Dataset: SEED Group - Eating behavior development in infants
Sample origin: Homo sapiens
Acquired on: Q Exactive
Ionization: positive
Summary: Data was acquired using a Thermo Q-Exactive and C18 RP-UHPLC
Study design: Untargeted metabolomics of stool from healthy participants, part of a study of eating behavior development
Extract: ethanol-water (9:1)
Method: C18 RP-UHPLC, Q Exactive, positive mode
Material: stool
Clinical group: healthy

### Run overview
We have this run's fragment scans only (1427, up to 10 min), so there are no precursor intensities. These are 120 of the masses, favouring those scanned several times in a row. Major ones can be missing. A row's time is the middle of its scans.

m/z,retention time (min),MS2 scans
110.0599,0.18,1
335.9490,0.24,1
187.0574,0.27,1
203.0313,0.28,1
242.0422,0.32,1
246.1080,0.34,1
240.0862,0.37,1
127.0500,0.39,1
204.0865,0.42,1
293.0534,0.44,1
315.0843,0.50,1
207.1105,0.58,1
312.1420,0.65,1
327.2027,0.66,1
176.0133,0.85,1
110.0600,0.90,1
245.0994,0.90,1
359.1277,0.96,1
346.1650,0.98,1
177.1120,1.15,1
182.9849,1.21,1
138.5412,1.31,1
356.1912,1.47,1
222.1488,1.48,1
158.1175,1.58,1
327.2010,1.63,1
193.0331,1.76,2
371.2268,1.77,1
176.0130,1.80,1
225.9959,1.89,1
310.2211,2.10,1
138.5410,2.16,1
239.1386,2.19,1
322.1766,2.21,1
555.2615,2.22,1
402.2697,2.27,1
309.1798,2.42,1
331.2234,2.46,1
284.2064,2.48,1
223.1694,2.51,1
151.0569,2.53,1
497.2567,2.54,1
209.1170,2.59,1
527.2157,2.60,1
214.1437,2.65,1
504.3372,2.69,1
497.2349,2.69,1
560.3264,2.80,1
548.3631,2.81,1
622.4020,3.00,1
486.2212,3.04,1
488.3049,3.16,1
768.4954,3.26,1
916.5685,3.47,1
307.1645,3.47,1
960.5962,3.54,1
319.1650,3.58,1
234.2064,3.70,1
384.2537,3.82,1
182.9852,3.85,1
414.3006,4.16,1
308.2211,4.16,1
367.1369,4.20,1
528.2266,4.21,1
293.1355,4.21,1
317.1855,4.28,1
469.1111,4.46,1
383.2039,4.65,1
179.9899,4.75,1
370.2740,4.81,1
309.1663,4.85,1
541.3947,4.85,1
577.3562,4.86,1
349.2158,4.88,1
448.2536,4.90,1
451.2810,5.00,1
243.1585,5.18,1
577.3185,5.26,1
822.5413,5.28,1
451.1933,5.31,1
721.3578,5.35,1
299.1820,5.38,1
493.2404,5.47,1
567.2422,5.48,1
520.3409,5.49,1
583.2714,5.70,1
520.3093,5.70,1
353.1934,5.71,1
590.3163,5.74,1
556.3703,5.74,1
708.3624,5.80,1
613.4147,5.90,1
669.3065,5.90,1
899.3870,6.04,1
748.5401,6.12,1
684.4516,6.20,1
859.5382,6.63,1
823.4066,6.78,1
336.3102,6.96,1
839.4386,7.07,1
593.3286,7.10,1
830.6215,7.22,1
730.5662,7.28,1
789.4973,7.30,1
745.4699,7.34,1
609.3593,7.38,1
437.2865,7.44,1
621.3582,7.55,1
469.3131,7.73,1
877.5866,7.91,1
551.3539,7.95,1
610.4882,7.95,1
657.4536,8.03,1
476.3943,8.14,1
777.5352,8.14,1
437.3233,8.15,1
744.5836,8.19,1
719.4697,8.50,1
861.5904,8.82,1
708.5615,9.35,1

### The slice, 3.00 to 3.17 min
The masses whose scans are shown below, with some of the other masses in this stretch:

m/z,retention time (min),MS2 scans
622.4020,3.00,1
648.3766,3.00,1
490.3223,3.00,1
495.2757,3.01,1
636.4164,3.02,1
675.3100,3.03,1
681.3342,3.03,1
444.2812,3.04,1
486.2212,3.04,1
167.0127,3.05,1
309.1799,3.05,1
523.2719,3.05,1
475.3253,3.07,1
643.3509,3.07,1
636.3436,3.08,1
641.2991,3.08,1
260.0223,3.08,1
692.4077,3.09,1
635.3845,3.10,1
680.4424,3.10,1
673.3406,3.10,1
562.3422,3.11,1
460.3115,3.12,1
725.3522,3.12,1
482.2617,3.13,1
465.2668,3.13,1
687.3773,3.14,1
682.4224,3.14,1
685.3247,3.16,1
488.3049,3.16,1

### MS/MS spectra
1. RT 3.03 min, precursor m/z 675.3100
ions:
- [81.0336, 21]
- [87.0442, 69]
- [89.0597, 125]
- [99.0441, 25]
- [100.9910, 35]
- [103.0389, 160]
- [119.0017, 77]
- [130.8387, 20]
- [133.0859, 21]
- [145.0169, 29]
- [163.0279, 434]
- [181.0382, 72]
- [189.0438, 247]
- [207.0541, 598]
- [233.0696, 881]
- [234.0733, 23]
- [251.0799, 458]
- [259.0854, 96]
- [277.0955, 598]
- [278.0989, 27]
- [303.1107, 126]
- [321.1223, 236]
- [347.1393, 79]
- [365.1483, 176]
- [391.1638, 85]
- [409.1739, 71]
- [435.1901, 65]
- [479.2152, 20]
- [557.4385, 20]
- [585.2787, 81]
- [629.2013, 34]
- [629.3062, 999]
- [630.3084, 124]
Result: Losses from the precursor: CH2O2 to 629.3062. By mass alone: 103.0389 C4H7O3+, 89.0597 C4H9O2+, 87.0442 C4H7O2+.

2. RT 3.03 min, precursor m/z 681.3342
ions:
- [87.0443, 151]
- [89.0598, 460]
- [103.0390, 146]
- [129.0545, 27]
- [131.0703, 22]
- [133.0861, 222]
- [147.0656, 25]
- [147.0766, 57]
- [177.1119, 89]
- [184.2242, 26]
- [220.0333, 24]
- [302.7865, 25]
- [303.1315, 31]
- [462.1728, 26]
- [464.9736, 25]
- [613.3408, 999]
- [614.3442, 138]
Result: By mass alone: 147.0766 C5H11N2O3+, 103.0390 C4H7O3+, 89.0598 C4H9O2+, 87.0443 C4H7O2+.

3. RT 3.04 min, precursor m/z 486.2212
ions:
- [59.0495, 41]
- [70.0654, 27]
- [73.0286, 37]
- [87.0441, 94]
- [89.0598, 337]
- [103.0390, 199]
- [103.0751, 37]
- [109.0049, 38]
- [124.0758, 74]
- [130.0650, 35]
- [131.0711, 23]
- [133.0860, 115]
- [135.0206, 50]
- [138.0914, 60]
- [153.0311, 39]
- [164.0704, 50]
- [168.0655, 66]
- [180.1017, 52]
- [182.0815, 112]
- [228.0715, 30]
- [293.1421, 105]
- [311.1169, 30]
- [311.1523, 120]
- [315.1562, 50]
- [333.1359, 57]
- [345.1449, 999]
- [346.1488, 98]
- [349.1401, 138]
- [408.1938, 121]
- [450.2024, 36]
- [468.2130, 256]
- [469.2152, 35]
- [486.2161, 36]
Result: Formula candidates: C21H38NNaO8P+ 0.23. By mass alone: 168.0655 C8H10NO3+, 138.0914 C8H12NO+, 124.0758 C7H10NO+, 103.0390 C4H7O3+, 89.0598 C4H9O2+, 87.0441 C4H7O2+.

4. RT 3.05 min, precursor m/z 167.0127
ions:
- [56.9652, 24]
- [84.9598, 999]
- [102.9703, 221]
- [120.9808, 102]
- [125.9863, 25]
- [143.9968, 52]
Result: Likely inorganic or metal-containing ion. Confidence 0.80.

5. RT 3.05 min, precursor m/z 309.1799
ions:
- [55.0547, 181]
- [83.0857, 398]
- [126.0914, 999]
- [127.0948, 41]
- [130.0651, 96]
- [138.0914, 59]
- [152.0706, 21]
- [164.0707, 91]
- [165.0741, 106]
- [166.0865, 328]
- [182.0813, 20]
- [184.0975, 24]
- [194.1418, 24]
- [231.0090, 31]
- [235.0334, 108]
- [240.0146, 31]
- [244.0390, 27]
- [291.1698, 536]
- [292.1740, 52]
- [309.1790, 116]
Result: Ion formula probably C16H25N2O4+. This scan alone may not settle the call. Confidence 0.62.
Ranked candidates for C16H24N2O4 [M+H]+: 12% COC(=O)C(CC(C)C)NC(=O)C(N)Cc1ccc(O)cc1 (in silico); 88% not listed
Assigned peaks: 55.0547 C4H7+; 83.0857 C6H11+; 126.0914 C7H12NO+; 130.0651 C9H8N+; 138.0914 C8H12NO+; 164.0707 C9H10NO2+; 166.0865 C9H12NO2+; 291.1698 C16H23N2O3+ loss of H2O; 309.1790 C16H25N2O4+ precursor

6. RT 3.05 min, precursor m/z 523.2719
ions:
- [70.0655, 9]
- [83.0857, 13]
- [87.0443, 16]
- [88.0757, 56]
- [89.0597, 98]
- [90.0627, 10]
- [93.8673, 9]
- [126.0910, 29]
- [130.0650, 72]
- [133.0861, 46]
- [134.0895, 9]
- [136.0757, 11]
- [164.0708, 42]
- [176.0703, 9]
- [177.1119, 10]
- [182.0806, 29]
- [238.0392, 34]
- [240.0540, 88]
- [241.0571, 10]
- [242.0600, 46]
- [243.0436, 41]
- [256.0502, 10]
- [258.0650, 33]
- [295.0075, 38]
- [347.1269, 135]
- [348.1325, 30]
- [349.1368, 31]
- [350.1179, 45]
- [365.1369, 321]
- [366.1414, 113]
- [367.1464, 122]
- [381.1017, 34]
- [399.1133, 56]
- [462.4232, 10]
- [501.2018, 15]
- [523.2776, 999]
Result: By mass alone: 130.0650 C9H8N+, 126.0910 C7H12NO+, 89.0597 C4H9O2+, 88.0757 C4H10NO+, 87.0443 C4H7O2+.

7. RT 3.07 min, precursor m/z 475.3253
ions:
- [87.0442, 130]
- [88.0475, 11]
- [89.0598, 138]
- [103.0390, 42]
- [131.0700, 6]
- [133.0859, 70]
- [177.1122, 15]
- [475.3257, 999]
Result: Formula candidates: C25H47O8+ 0.76. The first would be C25H46O8 as [M+H]+. Assuming C25H47O8+: fragment formulas: 177.1122 C8H17O4+, 131.0700 C6H11O3+, 103.0390 C4H7O3+, 89.0598 C4H9O2+, 87.0442 C4H7O2+.

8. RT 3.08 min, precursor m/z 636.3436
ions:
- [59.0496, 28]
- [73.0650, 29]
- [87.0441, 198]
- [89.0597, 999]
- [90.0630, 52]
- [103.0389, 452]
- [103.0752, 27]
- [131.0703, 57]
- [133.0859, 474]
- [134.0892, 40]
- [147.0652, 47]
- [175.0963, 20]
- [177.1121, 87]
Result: Likely formula C26H50O16 ([M+NH4]+, ion C26H54NO16+). Confidence 0.93. Likely class: Carboxylic acids and derivatives.
Ranked candidates for C26H50O16 [M+NH4]+: 9% O=C(COCCOCC(=O)OCCOCCOCCOCCOCCO)OCCOCCOCCOCCOCCO (in silico); 3% O=C(COCCOCCOCCOCCOCCO)OCCOC(=O)COCCOCCOCCOCCOCCO (in silico); 88% not listed
Assigned peaks: 87.0441 C4H7O2+; 89.0597 C4H9O2+; 103.0389 C4H7O3+; 131.0703 C6H11O3+; 147.0652 C6H11O4+; 177.1121 C8H17O4+

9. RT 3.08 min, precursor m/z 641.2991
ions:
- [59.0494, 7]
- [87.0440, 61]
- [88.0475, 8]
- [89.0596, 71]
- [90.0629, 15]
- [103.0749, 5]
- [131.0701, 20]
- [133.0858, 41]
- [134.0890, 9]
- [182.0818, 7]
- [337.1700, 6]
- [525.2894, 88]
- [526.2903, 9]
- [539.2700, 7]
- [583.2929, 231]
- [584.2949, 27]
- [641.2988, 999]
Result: Appears at about the same time as scan 8, and together they fit one molecule, C26H50O16, as [M+NH4]+ there and [M+Na]+ here. So this ion is probably C26H50NaO16+.
Assigned peaks: 87.0440 C4H7O2+; 89.0596 C4H9O2+; 131.0701 C6H11O3+; 583.2929 C24H48NaO14+ loss of C2H2O2; 641.2988 C26H50NaO16+ precursor

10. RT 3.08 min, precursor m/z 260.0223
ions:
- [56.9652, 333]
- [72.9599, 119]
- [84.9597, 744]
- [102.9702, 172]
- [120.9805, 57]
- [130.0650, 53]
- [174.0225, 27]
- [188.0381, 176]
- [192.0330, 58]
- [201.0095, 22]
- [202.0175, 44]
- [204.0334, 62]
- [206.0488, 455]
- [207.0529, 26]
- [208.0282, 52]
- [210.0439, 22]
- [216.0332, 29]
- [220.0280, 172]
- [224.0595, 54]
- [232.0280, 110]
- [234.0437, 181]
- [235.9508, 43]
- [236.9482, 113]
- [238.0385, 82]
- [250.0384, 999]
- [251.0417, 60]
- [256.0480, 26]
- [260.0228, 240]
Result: Likely calcium adduct ion: CaC11H10NO4+. Confidence 0.65.

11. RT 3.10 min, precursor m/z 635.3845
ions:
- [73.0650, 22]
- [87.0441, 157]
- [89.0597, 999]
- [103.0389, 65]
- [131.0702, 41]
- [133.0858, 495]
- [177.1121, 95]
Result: Likely HO-PEG14-OH, OCCOCCOCCOCCOCCOCCOCCOCCOCCOCCOCCOCCOCCOCCO (C28H58O15, [M+H]+). Confidence 0.83. Likely class: Organooxygen compounds.
Ranked candidates for C28H58O15 [M+H]+: 83% HO-PEG14-OH, OCCOCCOCCOCCOCCOCCOCCOCCOCCOCCOCCOCCOCCOCCO; 17% not listed
Assigned peaks: 87.0441 C4H7O2+; 89.0597 C4H9O2+ (*CCOCCO); 103.0389 C4H7O3+; 131.0702 C6H11O3+; 177.1121 C8H17O4+ (*CCOCCOCCOCCO)

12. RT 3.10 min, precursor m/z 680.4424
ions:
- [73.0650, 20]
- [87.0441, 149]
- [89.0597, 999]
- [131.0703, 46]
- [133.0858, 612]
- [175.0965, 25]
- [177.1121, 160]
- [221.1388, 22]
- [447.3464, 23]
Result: Likely formula C30H62O15 ([M+NH4]+, ion C30H66NO15+). Confidence 0.87. Likely class: Organooxygen compounds.
Ranked candidates for C30H62O15 [M+NH4]+: 43% CCOCCOCCOCCOCCOCCOCCOCCOCCOCCOCCOCCOCCOCCOCCO; 17% OCCOCCOCCOCCOCCOCCOCCCCOCCOCCOCCOCCOCCOCCOCCO; 40% not listed
Assigned peaks: 87.0441 C4H7O2+; 89.0597 C4H9O2+; 131.0703 C6H11O3+; 177.1121 C8H17O4+

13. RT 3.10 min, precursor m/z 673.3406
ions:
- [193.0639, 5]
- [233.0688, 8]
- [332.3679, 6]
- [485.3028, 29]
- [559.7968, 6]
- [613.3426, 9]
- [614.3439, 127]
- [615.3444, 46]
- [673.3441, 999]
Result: Appears at about the same time as scan 11, and the two masses fit one molecule, C28H58O15, as [M+H]+ there and [M+K]+ here. So this ion is probably C28H58KO15+.

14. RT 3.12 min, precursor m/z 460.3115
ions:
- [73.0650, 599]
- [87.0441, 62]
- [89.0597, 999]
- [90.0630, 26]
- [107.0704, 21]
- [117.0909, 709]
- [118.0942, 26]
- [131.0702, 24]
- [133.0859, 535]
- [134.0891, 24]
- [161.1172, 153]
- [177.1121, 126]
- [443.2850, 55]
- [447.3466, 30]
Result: Likely PEG-10EO, CCOCCOCCOCCOCCOCCOCCOCCOCCOCCO (C20H42O10, [M+NH4]+). Confidence 0.74. Likely class: Organooxygen compounds.
Ranked candidates for C20H42O10 [M+NH4]+: 74% PEG-10EO, CCOCCOCCOCCOCCOCCOCCOCCOCCOCCO; 26% not listed
Assigned peaks: 73.0650 C4H9O+ (*CCOCC); 87.0441 C4H7O2+; 89.0597 C4H9O2+; 117.0909 C6H13O2+ (*CCOCCOCC); 161.1172 C8H17O3+ (*CCOCCOCCOCC); 177.1121 C8H17O4+; 443.2850 C20H43O10+ loss of NH3

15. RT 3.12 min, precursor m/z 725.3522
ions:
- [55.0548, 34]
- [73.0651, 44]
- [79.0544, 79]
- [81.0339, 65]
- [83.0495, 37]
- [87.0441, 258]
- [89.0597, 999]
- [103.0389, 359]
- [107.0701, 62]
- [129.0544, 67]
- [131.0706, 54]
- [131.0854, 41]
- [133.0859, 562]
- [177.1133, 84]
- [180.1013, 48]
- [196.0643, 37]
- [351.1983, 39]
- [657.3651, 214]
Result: By mass alone: 131.0706 C6H11O3+, 129.0544 C6H9O3+, 107.0701 C4H11O3+, 103.0389 C4H7O3+, 89.0597 C4H9O2+, 87.0441 C4H7O2+, 81.0339 C5H5O+, 79.0544 C6H7+.

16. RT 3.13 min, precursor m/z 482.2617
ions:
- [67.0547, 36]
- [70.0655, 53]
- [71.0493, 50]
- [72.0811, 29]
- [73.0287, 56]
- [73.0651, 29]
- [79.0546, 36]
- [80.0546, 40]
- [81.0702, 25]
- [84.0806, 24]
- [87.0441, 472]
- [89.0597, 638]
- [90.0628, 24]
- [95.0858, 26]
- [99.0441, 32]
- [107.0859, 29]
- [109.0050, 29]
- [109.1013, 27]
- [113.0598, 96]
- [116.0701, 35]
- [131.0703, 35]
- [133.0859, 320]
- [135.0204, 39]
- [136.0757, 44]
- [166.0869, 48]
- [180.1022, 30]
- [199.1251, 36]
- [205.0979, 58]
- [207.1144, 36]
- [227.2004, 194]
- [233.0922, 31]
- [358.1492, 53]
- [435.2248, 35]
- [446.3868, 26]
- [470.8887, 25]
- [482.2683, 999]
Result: By mass alone: 166.0869 C9H12NO2+, 136.0757 C8H10NO+, 131.0703 C6H11O3+, 116.0701 C5H10NO2+, 113.0598 C6H9O2+, 99.0441 C5H7O2+, 89.0597 C4H9O2+, 87.0441 C4H7O2+, 79.0546 C6H7+, 73.0287 C3H5O2+, 71.0493 C4H7O+, 70.0655 C4H8N+, 67.0547 C5H7+.

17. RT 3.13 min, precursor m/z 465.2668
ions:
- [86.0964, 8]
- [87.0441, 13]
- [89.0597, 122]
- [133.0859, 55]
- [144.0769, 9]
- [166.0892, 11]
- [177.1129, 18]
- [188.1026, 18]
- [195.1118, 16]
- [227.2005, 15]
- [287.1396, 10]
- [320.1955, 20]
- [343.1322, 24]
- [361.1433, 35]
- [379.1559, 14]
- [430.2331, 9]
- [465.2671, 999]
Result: Elutes with scan 14, and the two masses fit one molecule, C20H42O10, as [M+NH4]+ there and [M+Na]+ here. That would make the ion C20H42NaO10+.
Assigned peaks: 87.0441 C4H7O2+; 89.0597 C4H9O2+; 177.1129 C8H17O4+; 227.2005 C14H27O2+; 379.1559 C14H28NaO10+ loss of C6H14; 465.2671 C20H42NaO10+ precursor

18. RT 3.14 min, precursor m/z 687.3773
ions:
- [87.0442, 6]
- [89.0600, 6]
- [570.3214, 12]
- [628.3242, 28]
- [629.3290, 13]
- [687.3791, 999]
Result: Ion formula probably C29H60NaO16+. This ion alone may not settle the call.

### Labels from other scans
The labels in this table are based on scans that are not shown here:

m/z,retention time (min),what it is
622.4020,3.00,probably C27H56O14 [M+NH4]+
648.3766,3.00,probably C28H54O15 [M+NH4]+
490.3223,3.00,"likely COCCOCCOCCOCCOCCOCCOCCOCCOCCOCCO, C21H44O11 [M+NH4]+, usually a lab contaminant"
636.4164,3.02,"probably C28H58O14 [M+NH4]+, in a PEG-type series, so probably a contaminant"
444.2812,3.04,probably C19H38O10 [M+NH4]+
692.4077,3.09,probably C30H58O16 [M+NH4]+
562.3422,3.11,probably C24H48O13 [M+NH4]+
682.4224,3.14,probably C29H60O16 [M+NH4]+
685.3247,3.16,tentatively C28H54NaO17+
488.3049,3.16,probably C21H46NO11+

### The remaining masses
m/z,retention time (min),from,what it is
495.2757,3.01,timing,"probably [M+Na]+ of the molecule that gives 490.3223 (likely COCCOCCOCCOCCOCCOCCOCCOCCOCCOCCO), usually a lab contaminant"
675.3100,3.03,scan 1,unknown
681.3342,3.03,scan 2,unknown
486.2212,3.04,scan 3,unknown
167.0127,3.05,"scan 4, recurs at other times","probably an inorganic or metal-containing ion (perhaps background, or a peak's tail)"
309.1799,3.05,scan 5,tentatively C16H25N2O4+
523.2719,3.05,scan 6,unknown
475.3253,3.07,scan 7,unknown
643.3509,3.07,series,"likely an ethoxylated polymer, one of a series 44.026 Da apart in neutral mass"
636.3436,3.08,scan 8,probably C26H50O16 [M+NH4]+
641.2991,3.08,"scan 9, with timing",probably [M+Na]+ of the molecule that gives 636.3436 (C26H50O16)
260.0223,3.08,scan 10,probably a calcium adduct ion
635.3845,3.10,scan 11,"likely HO-PEG14-OH, C28H58O15 [M+H]+, usually a lab contaminant"
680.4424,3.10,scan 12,"probably C30H62O15 [M+NH4]+, in a PEG-type series, so probably a contaminant"
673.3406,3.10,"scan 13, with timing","probably [M+K]+ of the molecule that gives 635.3845 (likely HO-PEG14-OH), usually a lab contaminant"
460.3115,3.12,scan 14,"likely PEG-10EO, C20H42O10 [M+NH4]+, usually a lab contaminant"
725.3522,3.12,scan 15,unknown
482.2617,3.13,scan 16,unknown
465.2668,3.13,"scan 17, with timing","probably [M+Na]+ of the molecule that gives 460.3115 (likely PEG-10EO), usually a lab contaminant"
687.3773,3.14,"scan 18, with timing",probably [M+Na]+ of the molecule that gives 682.4224 (C29H60O16)

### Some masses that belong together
- At 3.00 min, 2 masses probably come from one molecule, likely COCCOCCOCCOCCOCCOCCOCCOCCOCCOCCO (C21H44O11), usually a lab contaminant: 490.3223 [M+NH4]+ and 495.2757 [M+Na]+.
- At 3.08 min, 2 masses probably come from one molecule, C26H50O16: 636.3436 [M+NH4]+ and 641.2991 [M+Na]+.
- At 3.10 min, 2 masses probably come from one molecule, likely HO-PEG14-OH (C28H58O15), usually a lab contaminant: 635.3845 [M+H]+ and 673.3406 [M+K]+.
- At 3.12 min, 2 masses probably come from one molecule, likely PEG-10EO (C20H42O10), usually a lab contaminant: 460.3115 [M+NH4]+ and 465.2668 [M+Na]+.
- At 3.14 min, 2 masses probably come from one molecule, C29H60O16: 682.4224 [M+NH4]+ and 687.3773 [M+Na]+.